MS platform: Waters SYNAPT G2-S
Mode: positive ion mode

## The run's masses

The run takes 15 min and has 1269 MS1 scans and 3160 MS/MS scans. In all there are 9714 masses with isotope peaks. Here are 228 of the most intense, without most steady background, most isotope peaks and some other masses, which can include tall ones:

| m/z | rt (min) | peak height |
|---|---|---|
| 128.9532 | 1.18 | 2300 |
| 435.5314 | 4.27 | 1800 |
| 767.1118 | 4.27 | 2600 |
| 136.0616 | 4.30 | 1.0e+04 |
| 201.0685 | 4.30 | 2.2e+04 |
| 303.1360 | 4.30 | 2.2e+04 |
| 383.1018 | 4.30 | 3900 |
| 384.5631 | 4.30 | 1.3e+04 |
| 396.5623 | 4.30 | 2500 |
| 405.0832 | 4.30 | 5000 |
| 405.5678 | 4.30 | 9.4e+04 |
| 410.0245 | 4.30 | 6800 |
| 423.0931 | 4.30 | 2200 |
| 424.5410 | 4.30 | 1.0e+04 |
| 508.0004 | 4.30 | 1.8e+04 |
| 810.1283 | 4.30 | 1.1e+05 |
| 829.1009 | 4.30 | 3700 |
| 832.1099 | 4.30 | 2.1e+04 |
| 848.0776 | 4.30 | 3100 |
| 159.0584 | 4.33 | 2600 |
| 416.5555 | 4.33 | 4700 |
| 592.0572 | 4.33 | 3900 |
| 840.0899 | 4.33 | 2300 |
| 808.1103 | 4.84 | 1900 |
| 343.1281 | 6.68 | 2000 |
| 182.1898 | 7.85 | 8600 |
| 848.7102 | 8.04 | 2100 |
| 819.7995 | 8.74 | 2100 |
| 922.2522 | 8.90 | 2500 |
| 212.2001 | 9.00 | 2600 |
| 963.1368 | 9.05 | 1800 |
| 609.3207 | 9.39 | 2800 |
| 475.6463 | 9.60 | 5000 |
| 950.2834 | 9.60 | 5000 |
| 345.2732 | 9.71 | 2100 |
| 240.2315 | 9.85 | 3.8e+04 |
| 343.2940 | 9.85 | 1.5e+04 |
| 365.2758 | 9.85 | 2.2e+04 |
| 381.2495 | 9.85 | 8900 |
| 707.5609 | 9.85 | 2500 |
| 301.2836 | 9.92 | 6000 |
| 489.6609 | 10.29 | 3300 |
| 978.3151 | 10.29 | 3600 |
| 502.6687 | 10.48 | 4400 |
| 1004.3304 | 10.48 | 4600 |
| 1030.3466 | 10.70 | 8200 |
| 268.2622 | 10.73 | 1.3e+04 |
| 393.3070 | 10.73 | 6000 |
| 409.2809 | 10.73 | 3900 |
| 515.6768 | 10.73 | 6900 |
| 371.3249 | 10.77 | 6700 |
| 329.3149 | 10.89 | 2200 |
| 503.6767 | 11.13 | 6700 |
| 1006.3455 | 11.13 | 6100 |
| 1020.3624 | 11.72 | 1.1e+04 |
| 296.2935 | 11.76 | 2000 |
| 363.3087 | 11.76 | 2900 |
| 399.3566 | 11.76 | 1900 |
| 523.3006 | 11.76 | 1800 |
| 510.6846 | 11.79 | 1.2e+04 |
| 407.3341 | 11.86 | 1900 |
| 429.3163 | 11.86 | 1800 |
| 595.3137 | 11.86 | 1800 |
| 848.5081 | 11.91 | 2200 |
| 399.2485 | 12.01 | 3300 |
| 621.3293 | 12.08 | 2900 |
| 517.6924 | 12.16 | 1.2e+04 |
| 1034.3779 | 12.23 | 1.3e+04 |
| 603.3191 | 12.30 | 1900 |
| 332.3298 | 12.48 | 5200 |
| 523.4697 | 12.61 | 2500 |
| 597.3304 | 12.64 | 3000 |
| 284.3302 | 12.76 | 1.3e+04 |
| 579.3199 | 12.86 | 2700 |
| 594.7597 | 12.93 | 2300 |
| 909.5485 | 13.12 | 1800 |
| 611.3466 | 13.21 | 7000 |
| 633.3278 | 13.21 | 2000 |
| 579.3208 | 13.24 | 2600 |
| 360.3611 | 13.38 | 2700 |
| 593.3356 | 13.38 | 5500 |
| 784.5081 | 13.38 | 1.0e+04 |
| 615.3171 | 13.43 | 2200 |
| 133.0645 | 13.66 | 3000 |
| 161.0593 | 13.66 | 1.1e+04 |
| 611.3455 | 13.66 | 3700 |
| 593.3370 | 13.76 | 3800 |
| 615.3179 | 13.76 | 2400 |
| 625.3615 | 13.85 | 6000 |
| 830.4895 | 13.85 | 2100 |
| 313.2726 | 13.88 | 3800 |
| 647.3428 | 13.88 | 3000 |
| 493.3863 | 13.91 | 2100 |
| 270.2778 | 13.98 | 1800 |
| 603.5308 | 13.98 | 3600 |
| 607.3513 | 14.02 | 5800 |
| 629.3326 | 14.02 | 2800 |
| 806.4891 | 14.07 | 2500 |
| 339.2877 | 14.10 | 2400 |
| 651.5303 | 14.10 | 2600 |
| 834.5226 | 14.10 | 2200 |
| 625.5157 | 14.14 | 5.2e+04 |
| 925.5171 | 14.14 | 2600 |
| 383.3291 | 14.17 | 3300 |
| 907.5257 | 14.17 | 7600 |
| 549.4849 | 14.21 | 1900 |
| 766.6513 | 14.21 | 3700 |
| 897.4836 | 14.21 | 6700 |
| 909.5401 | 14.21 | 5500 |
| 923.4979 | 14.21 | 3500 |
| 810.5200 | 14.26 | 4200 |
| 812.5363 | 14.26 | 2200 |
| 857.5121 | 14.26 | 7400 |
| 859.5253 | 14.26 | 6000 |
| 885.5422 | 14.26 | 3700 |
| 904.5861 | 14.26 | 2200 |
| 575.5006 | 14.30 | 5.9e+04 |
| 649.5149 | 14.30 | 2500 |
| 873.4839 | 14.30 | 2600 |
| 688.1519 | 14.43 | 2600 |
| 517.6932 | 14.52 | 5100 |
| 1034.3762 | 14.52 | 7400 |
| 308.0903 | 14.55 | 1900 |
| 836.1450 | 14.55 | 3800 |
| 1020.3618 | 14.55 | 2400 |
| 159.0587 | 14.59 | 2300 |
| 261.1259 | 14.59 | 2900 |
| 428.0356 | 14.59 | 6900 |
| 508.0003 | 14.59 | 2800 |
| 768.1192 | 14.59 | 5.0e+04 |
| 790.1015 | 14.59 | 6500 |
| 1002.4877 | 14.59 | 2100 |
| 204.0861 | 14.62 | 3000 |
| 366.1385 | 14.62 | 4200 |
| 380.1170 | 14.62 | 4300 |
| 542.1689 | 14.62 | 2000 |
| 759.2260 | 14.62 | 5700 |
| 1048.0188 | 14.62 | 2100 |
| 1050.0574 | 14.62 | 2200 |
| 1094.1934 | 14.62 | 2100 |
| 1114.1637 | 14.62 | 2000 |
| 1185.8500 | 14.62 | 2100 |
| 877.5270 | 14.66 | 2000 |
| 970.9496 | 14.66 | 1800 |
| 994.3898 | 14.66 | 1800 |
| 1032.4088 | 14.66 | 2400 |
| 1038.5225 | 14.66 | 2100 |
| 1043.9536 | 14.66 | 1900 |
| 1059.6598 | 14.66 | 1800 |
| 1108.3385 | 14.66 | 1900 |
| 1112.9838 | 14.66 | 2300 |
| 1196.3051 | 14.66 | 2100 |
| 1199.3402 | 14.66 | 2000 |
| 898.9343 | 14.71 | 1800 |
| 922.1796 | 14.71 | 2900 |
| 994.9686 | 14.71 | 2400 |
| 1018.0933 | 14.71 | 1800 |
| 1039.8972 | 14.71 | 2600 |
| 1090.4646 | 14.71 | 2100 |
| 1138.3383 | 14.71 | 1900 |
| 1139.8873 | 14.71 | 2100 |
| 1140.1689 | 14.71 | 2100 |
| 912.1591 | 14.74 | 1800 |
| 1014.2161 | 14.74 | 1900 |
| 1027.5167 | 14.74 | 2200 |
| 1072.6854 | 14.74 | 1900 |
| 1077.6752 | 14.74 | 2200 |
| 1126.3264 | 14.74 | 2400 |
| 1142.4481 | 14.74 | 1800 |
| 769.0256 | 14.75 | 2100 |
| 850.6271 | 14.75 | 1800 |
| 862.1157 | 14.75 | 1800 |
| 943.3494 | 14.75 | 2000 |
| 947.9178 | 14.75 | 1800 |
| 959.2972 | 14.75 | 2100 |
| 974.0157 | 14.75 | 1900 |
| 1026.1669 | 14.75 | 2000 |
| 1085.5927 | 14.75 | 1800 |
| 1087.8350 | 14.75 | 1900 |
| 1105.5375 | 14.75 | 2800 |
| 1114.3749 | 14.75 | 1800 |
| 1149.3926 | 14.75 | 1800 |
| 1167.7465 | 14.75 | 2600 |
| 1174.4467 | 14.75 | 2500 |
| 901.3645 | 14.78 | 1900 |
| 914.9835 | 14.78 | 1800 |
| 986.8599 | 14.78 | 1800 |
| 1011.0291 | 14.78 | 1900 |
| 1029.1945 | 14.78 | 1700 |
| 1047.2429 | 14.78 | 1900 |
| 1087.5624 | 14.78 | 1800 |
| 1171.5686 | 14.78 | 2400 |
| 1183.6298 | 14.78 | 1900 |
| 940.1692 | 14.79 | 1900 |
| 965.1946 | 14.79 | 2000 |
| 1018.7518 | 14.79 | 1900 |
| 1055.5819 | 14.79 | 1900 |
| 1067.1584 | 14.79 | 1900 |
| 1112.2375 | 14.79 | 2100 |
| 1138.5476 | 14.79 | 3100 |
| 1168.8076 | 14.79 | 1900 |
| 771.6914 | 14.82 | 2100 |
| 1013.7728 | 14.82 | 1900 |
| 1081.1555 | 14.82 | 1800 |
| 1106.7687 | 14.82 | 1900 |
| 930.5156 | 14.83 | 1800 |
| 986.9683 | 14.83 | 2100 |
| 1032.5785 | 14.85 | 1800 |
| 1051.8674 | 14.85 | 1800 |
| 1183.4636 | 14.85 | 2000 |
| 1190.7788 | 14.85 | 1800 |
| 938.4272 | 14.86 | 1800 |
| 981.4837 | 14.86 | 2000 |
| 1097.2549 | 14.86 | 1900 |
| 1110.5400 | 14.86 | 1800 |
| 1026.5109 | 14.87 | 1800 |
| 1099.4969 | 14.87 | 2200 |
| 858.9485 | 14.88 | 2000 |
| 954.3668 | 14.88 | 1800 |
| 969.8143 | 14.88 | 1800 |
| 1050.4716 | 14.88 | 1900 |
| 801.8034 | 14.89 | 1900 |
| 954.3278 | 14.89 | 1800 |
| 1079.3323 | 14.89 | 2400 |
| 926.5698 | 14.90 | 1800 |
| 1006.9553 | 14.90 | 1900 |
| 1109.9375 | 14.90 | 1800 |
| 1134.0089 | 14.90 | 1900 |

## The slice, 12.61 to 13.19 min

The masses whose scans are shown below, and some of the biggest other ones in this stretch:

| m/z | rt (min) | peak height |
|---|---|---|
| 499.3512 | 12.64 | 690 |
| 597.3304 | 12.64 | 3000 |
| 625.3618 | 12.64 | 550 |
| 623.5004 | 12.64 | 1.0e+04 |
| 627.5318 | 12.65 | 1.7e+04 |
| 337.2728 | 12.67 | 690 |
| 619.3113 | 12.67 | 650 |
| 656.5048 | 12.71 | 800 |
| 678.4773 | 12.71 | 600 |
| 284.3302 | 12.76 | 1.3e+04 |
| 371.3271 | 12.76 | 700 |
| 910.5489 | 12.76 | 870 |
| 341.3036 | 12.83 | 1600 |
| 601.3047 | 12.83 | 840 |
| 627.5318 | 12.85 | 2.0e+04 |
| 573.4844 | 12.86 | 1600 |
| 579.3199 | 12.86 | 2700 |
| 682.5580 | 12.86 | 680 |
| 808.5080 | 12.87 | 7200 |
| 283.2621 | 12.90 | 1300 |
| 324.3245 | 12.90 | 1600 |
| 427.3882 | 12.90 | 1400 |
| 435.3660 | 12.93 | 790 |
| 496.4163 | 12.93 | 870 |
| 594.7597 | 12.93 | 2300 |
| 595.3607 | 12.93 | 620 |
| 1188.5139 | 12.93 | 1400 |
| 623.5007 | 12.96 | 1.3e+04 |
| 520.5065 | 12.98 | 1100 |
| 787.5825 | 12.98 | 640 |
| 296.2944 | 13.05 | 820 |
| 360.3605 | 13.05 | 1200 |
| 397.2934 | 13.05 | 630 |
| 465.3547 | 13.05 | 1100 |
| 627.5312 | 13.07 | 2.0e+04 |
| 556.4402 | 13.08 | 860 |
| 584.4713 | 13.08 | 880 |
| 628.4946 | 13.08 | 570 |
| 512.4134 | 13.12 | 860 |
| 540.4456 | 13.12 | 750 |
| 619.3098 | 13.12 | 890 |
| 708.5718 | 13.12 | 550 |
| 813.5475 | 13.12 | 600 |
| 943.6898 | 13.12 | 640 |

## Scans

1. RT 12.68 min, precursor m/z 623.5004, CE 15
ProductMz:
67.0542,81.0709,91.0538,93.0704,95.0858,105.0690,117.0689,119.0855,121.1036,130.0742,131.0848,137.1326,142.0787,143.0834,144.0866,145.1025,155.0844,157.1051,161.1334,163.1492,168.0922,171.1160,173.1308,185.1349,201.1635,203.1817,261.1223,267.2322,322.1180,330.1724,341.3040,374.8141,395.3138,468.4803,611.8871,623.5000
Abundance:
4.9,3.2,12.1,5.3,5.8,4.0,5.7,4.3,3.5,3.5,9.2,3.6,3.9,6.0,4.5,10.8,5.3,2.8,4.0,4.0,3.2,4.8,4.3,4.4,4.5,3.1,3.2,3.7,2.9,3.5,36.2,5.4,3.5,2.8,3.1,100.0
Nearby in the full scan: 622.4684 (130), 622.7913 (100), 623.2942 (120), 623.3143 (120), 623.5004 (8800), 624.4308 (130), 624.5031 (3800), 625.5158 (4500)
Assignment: Tentative composition C39H68NaO4+. This ion alone may not settle the call. Confidence 0.67.
Peak formulas, by exact mass: m/z 67.0542 C5H7+; m/z 81.0709 C6H9+; m/z 91.0538 C7H7+; m/z 93.0704 C7H9+; m/z 95.0858 C7H11+; m/z 105.0690 C8H9+; m/z 119.0855 C9H11+; m/z 131.0848 C10H11+; m/z 137.1326 C10H17+; m/z 161.1334 C12H17+; m/z 163.1492 C12H19+; m/z 171.1160 C13H15+; m/z 201.1635 C15H21+; m/z 267.2322 C17H31O2+; m/z 341.3040 C21H41O3+; m/z 623.5000 precursor

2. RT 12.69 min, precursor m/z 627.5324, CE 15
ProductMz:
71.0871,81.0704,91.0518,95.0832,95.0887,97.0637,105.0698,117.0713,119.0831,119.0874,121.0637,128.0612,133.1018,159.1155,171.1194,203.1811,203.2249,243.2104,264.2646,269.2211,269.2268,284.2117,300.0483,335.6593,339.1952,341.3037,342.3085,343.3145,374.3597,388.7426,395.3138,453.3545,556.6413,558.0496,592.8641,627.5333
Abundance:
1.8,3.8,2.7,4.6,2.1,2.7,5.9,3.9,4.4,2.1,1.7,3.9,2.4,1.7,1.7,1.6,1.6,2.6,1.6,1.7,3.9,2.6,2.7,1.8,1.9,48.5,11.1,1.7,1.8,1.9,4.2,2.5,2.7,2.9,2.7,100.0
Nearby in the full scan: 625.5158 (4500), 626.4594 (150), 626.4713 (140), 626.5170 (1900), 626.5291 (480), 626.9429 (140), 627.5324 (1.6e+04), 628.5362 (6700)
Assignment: Tentative composition C41H71O4+.
Peak formulas, by exact mass: m/z 81.0704 C6H9+; m/z 97.0637 C6H9O+; m/z 105.0698 C8H9+; m/z 117.0713 C9H9+; m/z 119.0831 C9H11+; m/z 133.1018 C10H13+; m/z 243.2104 C18H27+; m/z 269.2268 C20H29+; m/z 341.3037 C21H41O3+; m/z 395.3138 C24H43O4+; m/z 627.5333 precursor

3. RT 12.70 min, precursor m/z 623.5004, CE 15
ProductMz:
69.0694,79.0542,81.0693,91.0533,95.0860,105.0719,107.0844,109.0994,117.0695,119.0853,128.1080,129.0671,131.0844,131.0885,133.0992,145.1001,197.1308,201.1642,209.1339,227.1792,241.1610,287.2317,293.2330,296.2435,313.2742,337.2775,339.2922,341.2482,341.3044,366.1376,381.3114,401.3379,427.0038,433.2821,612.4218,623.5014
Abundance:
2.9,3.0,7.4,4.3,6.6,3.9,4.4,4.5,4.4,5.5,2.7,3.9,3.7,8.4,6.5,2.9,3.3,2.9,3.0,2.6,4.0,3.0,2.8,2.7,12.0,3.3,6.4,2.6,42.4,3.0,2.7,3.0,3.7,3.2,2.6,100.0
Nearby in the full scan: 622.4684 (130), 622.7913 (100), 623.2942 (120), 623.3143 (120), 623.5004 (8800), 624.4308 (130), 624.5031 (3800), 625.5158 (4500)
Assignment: Tentative composition C39H68NaO4+. This ion alone may not settle the call. Confidence 0.57.
Peak formulas, by exact mass: m/z 69.0694 C5H9+; m/z 79.0542 C6H7+; m/z 81.0693 C6H9+; m/z 95.0860 C7H11+; m/z 117.0695 C9H9+; m/z 119.0853 C9H11+; m/z 145.1001 C11H13+; m/z 201.1642 C15H21+; m/z 209.1339 C16H17+; m/z 227.1792 C17H23+; m/z 287.2317 C18H32NaO+; m/z 313.2742 C19H37O3+; m/z 341.2482 C23H33O2+; m/z 341.3044 C21H41O3+; m/z 623.5014 precursor

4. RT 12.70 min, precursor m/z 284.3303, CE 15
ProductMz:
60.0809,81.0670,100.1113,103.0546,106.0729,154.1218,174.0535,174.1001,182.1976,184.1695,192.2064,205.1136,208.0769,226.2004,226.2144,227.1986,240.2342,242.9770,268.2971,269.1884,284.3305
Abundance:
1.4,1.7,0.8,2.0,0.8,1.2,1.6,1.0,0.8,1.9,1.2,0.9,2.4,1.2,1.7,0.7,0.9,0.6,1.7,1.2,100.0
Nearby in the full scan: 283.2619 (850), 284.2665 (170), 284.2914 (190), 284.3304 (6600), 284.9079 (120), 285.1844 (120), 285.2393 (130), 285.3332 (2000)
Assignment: Unknown.

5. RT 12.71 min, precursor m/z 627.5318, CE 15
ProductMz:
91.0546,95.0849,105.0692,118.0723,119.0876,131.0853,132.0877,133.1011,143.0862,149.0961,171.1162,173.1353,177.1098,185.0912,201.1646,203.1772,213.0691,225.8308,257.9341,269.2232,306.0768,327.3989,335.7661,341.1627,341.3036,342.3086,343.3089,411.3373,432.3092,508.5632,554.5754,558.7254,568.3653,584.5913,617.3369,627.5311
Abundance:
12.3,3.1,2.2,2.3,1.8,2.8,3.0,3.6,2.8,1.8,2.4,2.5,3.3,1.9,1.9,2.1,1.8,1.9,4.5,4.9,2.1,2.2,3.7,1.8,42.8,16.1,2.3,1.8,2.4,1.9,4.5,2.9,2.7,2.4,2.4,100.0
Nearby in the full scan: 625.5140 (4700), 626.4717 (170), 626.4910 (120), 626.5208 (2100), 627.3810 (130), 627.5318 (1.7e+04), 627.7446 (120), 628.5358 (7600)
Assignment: Tentative composition C41H71O4+.
Peak formulas, by exact mass: m/z 91.0546 C7H7+; m/z 95.0849 C7H11+; m/z 105.0692 C8H9+; m/z 131.0853 C10H11+; m/z 133.1011 C10H13+; m/z 143.0862 C11H11+; m/z 149.0961 C10H13O+; m/z 171.1162 C13H15+; m/z 201.1646 C15H21+; m/z 203.1772 C15H23+; m/z 269.2232 C20H29+; m/z 341.3036 C21H41O3+; m/z 627.5311 precursor

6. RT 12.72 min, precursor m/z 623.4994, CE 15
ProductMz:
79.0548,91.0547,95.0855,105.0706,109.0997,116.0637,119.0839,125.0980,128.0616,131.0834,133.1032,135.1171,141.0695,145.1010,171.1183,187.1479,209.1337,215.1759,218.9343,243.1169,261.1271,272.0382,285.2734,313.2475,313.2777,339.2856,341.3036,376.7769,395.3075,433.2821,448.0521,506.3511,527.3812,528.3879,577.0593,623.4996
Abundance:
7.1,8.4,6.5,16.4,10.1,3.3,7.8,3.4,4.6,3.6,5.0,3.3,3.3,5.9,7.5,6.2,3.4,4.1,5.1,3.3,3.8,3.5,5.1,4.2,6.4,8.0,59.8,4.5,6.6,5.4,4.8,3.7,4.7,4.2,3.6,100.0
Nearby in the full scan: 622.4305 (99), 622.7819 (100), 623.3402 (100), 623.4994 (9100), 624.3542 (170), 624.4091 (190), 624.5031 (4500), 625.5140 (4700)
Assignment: Unassigned.

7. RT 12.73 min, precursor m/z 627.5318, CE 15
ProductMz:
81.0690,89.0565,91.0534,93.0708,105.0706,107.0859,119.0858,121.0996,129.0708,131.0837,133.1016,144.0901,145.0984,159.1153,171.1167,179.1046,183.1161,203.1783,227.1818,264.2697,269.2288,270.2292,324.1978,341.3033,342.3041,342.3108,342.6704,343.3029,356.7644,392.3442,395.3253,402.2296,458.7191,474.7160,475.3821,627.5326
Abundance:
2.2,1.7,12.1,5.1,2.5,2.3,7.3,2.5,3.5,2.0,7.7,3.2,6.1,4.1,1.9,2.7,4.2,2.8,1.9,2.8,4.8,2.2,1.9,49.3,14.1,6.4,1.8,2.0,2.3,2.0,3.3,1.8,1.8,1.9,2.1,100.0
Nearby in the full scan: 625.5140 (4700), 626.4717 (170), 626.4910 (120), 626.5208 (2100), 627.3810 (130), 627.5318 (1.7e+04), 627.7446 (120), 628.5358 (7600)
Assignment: Tentative composition C41H71O4+.
Peak formulas, by exact mass: m/z 81.0690 C6H9+; m/z 91.0534 C7H7+; m/z 93.0708 C7H9+; m/z 105.0706 C8H9+; m/z 107.0859 C8H11+; m/z 119.0858 C9H11+; m/z 121.0996 C9H13+; m/z 129.0708 C10H9+; m/z 131.0837 C10H11+; m/z 133.1016 C10H13+; m/z 159.1153 C12H15+; m/z 179.1046 C11H15O2+; m/z 183.1161 C14H15+; m/z 203.1783 C15H23+; m/z 341.3033 C21H41O3+; m/z 395.3253 C28H43O+; m/z 627.5326 precursor

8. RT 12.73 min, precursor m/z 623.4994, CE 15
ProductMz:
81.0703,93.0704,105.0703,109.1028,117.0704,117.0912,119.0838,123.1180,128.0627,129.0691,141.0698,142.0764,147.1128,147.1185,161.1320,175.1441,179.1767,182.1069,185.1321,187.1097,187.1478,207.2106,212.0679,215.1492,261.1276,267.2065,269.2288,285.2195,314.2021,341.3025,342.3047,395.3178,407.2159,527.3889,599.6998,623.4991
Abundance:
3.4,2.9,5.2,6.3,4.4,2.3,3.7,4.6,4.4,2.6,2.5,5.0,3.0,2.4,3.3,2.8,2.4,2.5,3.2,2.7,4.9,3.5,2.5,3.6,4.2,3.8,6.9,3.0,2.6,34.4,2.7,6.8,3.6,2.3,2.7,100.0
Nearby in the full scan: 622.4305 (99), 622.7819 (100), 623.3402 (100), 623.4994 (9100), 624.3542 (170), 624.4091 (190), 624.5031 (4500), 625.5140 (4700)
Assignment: Candidate ion formulas, none certain: C36H67N2O6+ 0.13.

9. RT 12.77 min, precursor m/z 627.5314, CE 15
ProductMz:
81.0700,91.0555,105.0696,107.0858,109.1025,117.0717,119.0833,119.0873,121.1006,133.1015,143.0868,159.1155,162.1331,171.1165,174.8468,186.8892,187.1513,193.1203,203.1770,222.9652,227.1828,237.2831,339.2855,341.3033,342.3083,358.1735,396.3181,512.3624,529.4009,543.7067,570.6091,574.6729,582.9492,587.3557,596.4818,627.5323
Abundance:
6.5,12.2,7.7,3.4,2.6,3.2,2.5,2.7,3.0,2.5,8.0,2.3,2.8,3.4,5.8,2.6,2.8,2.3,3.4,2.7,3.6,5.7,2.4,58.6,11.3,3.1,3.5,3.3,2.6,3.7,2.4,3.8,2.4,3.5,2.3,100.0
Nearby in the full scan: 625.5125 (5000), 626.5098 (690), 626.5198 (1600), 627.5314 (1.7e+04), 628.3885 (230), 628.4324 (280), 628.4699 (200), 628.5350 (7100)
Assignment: Tentative composition C41H71O4+. This scan alone may not settle the call. Confidence 0.72.
Peak formulas, by exact mass: m/z 81.0700 C6H9+; m/z 91.0555 C7H7+; m/z 105.0696 C8H9+; m/z 107.0858 C8H11+; m/z 109.1025 C8H13+; m/z 119.0833 C9H11+; m/z 121.1006 C9H13+; m/z 133.1015 C10H13+; m/z 143.0868 C11H11+; m/z 171.1165 C13H15+; m/z 203.1770 C15H23+; m/z 339.2855 C21H39O3+; m/z 341.3033 C21H41O3+; m/z 627.5323 precursor

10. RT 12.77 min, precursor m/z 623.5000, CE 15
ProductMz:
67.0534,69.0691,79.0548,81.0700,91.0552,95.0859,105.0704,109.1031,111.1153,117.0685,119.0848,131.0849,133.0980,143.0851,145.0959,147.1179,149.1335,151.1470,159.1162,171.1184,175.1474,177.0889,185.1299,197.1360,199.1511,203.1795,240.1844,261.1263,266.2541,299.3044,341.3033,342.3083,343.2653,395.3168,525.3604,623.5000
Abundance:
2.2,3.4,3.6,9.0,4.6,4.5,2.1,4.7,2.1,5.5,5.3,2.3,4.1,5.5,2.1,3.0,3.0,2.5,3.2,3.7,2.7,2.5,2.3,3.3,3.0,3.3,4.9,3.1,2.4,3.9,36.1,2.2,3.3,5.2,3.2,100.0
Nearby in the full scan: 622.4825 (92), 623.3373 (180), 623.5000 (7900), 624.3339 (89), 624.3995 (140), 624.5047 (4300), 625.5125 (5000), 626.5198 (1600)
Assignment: Tentative composition C39H68NaO4+. This ion alone may not settle the call. Confidence 0.56.
Peak formulas, by exact mass: m/z 69.0691 C5H9+; m/z 79.0548 C6H7+; m/z 81.0700 C6H9+; m/z 91.0552 C7H7+; m/z 95.0859 C7H11+; m/z 105.0704 C8H9+; m/z 111.1153 C8H15+; m/z 119.0848 C9H11+; m/z 131.0849 C10H11+; m/z 143.0851 C11H11+; m/z 147.1179 C11H15+; m/z 149.1335 C11H17+; m/z 151.1470 C11H19+; m/z 159.1162 C12H15+; m/z 175.1474 C13H19+; m/z 203.1795 C15H23+; m/z 341.3033 C21H41O3+; m/z 343.2653 C23H35O2+; m/z 395.3168 C24H43O4+; m/z 623.5000 precursor

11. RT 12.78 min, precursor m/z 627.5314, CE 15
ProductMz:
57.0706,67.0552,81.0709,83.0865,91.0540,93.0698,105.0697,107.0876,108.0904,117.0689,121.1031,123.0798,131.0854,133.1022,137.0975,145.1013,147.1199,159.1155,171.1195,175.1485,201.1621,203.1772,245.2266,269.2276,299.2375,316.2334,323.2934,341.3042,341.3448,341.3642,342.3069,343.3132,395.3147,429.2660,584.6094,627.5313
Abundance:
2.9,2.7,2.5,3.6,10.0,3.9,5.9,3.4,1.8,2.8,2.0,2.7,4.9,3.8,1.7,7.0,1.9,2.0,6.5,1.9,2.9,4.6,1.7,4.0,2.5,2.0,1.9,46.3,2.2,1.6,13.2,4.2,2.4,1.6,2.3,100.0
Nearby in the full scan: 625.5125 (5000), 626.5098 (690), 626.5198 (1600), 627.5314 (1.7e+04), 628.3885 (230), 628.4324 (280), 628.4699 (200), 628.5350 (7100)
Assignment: Tentative composition C41H71O4+.
Peak formulas, by exact mass: m/z 57.0706 C4H9+; m/z 67.0552 C5H7+; m/z 81.0709 C6H9+; m/z 83.0865 C6H11+; m/z 91.0540 C7H7+; m/z 93.0698 C7H9+; m/z 105.0697 C8H9+; m/z 117.0689 C9H9+; m/z 123.0798 C8H11O+; m/z 131.0854 C10H11+; m/z 133.1022 C10H13+; m/z 145.1013 C11H13+; m/z 159.1155 C12H15+; m/z 175.1485 C13H19+; m/z 201.1621 C15H21+; m/z 203.1772 C15H23+; m/z 269.2276 C20H29+; m/z 299.2375 C21H31O+; m/z 323.2934 C21H39O2+; m/z 341.3042 C21H41O3+; m/z 395.3147 C24H43O4+; m/z 627.5313 precursor

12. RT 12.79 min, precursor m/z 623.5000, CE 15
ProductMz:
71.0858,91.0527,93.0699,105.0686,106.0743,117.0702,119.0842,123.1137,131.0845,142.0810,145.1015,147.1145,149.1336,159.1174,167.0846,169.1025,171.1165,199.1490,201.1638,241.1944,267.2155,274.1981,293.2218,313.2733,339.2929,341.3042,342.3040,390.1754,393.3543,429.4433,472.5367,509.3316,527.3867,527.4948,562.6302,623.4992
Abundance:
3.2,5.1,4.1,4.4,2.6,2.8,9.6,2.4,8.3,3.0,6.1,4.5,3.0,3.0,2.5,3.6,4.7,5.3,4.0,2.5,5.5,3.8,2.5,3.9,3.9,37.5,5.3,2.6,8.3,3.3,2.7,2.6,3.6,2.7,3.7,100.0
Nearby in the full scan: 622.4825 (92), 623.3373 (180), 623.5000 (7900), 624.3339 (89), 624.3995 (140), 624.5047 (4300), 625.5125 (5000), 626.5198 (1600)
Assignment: Tentative composition C39H68NaO4+. This ion alone may not settle the call. Confidence 0.56.
Peak formulas, by exact mass: m/z 71.0858 C5H11+; m/z 93.0699 C7H9+; m/z 117.0702 C9H9+; m/z 145.1015 C11H13+; m/z 149.1336 C11H17+; m/z 159.1174 C12H15+; m/z 167.0846 C13H11+; m/z 169.1025 C13H13+; m/z 171.1165 C13H15+; m/z 199.1490 C15H19+; m/z 201.1638 C15H21+; m/z 313.2733 C19H37O3+; m/z 341.3042 C21H41O3+; m/z 393.3543 C29H45+; m/z 623.4992 precursor

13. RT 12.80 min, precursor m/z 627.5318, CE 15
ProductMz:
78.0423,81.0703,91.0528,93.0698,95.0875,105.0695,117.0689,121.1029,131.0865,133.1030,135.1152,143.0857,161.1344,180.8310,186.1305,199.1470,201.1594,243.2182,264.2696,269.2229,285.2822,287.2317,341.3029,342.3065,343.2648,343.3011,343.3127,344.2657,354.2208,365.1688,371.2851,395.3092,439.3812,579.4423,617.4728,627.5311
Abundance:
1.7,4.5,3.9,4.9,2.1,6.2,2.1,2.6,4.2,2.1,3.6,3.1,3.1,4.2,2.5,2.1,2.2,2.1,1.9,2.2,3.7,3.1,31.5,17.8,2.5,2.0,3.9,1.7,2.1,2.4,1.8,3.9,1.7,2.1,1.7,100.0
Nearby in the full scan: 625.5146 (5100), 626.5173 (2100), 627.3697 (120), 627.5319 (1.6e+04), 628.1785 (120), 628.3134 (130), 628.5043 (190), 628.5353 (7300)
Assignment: Tentative composition C41H71O4+. Confidence 0.54.
Peak formulas, by exact mass: m/z 81.0703 C6H9+; m/z 91.0528 C7H7+; m/z 93.0698 C7H9+; m/z 105.0695 C8H9+; m/z 117.0689 C9H9+; m/z 131.0865 C10H11+; m/z 135.1152 C10H15+; m/z 143.0857 C11H11+; m/z 199.1470 C15H19+; m/z 269.2229 C20H29+; m/z 341.3029 C21H41O3+; m/z 343.2648 C23H35O2+; m/z 343.3011 C24H39O+; m/z 395.3092 C24H43O4+; m/z 439.3812 C27H51O4+; m/z 627.5311 precursor

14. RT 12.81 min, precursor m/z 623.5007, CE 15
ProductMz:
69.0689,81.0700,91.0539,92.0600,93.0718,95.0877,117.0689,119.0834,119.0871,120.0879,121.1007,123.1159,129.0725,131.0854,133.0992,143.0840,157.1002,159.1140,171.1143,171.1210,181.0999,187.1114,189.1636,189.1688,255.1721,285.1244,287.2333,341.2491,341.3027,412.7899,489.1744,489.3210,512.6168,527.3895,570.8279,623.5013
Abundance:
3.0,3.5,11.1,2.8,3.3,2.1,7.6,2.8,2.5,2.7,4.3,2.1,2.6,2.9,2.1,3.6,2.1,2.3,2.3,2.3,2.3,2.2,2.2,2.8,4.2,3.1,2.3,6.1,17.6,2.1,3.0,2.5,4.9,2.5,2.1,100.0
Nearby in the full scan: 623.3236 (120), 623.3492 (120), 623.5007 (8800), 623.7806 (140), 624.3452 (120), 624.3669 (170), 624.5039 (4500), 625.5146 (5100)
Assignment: Tentative composition C39H68NaO4+. This ion alone may not settle the call. Confidence 0.55.
Peak formulas, by exact mass: m/z 69.0689 C5H9+; m/z 81.0700 C6H9+; m/z 91.0539 C7H7+; m/z 121.1007 C9H13+; m/z 123.1159 C9H15+; m/z 131.0854 C10H11+; m/z 157.1002 C12H13+; m/z 187.1114 C13H15O+; m/z 189.1636 C14H21+; m/z 341.2491 C23H33O2+; m/z 341.3027 C21H41O3+; m/z 623.5013 precursor

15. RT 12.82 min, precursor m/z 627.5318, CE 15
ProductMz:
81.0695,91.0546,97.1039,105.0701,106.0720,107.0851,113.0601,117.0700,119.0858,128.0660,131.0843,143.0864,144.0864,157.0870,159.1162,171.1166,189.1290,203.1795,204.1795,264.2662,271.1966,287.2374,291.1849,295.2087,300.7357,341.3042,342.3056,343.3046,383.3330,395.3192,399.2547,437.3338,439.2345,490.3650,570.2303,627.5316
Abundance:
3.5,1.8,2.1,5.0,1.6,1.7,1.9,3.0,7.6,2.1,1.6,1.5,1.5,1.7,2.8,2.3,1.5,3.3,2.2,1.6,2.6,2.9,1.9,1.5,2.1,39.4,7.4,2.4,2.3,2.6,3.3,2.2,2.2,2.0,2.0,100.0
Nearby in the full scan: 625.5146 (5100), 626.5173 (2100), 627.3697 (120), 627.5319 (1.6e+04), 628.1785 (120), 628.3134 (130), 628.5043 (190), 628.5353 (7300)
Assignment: Tentative composition C41H71O4+. This scan alone may not settle the call. Confidence 0.72.
Peak formulas, by exact mass: m/z 81.0695 C6H9+; m/z 91.0546 C7H7+; m/z 105.0701 C8H9+; m/z 107.0851 C8H11+; m/z 113.0601 C6H9O2+; m/z 117.0700 C9H9+; m/z 119.0858 C9H11+; m/z 131.0843 C10H11+; m/z 157.0870 C8H13O3+; m/z 159.1162 C12H15+; m/z 171.1166 C13H15+; m/z 203.1795 C15H23+; m/z 287.2374 C20H31O+; m/z 341.3042 C21H41O3+; m/z 383.3330 C27H43O+; m/z 627.5316 precursor

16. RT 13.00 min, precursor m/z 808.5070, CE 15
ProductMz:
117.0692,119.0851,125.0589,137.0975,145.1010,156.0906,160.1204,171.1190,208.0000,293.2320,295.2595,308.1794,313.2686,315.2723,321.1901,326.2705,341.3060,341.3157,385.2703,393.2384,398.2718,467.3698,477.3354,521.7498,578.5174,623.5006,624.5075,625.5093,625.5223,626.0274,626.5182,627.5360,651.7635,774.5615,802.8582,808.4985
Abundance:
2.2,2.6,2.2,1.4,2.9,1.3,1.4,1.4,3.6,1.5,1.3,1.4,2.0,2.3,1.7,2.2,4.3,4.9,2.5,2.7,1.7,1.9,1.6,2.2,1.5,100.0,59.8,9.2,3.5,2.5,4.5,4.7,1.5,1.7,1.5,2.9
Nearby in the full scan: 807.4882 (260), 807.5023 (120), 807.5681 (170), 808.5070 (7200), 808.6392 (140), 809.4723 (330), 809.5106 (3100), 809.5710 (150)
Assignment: Level 3: PS 38:6 | C44H74NO10P | [M+H]+.
Peak formulas, by exact mass: m/z 341.3157 C25H41+; m/z 627.5360 C41H71O4+

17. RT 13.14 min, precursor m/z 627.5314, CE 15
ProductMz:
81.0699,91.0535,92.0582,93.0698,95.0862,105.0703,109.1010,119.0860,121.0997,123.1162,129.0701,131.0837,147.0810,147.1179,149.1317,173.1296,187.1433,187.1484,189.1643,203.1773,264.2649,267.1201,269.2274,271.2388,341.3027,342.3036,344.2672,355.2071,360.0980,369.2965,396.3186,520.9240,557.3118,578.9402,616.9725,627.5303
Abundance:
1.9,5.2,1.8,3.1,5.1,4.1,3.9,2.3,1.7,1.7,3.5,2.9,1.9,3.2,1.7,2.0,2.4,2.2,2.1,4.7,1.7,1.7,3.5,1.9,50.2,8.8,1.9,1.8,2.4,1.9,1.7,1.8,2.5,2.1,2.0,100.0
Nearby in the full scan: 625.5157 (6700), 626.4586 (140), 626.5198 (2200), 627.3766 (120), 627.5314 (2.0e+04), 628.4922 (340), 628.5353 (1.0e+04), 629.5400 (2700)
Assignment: Tentative composition C41H71O4+.
Peak formulas, by exact mass: m/z 91.0535 C7H7+; m/z 93.0698 C7H9+; m/z 95.0862 C7H11+; m/z 105.0703 C8H9+; m/z 109.1010 C8H13+; m/z 119.0860 C9H11+; m/z 129.0701 C10H9+; m/z 131.0837 C10H11+; m/z 147.1179 C11H15+; m/z 187.1484 C14H19+; m/z 189.1643 C14H21+; m/z 203.1773 C15H23+; m/z 269.2274 C20H29+; m/z 341.3027 C21H41O3+; m/z 627.5303 precursor

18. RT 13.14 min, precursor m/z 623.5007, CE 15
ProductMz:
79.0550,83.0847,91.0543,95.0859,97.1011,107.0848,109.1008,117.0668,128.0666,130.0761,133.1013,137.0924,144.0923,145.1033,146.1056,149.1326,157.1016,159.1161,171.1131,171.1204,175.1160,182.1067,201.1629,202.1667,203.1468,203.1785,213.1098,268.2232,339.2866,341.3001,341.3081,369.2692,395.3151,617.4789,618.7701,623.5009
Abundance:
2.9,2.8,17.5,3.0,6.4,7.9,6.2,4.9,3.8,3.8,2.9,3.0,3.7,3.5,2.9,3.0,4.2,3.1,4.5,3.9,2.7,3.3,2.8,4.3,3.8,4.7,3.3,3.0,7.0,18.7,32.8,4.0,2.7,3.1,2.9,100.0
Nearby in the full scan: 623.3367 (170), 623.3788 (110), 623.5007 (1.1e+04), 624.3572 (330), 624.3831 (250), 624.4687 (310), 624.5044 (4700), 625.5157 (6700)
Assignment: No annotation.

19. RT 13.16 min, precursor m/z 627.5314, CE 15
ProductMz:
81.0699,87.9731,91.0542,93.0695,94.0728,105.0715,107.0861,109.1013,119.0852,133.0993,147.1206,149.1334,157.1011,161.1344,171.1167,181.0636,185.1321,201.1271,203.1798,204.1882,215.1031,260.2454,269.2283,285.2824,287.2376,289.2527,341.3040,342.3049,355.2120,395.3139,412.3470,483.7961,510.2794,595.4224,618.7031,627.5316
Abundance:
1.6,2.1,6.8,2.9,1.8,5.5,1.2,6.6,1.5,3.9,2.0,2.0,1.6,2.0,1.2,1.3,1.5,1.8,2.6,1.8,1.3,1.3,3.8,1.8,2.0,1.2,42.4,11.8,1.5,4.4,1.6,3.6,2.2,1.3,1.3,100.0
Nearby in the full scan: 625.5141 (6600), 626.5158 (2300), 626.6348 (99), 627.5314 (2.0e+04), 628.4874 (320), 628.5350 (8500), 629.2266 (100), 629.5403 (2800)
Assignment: Tentative composition C41H71O4+.
Peak formulas, by exact mass: m/z 91.0542 C7H7+; m/z 93.0695 C7H9+; m/z 109.1013 C8H13+; m/z 133.0993 C10H13+; m/z 149.1334 C11H17+; m/z 201.1271 C14H17O+; m/z 203.1798 C15H23+; m/z 269.2283 C20H29+; m/z 287.2376 C20H31O+; m/z 341.3040 C21H41O3+; m/z 395.3139 C24H43O4+; m/z 627.5316 precursor

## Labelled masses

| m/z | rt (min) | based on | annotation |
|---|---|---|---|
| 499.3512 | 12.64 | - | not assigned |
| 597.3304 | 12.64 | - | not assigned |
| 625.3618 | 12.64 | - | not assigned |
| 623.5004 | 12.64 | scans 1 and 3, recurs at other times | tentatively C39H68NaO4+ (perhaps background, or a peak's tail) |
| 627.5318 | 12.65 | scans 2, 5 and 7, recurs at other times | tentatively C41H71O4+ (perhaps background, or a peak's tail) |
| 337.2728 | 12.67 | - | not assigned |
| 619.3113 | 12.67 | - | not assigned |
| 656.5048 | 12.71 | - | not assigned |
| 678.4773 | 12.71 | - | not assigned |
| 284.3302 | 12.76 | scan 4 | not assigned |
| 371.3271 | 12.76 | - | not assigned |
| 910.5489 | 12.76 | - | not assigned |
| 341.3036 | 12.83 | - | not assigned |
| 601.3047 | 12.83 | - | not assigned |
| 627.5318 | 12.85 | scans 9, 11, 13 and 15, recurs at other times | tentatively C41H71O4+ (perhaps background, or a peak's tail) |
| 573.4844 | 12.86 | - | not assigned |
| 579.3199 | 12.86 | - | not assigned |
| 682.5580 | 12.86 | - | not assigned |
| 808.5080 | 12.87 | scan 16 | PS 38:6, C44H74NO10P [M+H]+ |
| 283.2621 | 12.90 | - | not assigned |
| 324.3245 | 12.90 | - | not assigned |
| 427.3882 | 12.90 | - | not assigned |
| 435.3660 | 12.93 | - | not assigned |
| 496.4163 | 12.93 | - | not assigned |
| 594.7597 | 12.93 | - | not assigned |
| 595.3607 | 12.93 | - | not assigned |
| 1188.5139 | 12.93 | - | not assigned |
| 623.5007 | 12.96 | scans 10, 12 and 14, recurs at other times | tentatively C39H68NaO4+ (perhaps background, or a peak's tail) |
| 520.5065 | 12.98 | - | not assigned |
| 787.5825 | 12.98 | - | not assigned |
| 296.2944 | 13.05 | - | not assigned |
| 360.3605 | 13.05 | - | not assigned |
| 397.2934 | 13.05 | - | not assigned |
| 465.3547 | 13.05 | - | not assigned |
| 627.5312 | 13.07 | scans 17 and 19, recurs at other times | tentatively C41H71O4+ (perhaps background, or a peak's tail) |
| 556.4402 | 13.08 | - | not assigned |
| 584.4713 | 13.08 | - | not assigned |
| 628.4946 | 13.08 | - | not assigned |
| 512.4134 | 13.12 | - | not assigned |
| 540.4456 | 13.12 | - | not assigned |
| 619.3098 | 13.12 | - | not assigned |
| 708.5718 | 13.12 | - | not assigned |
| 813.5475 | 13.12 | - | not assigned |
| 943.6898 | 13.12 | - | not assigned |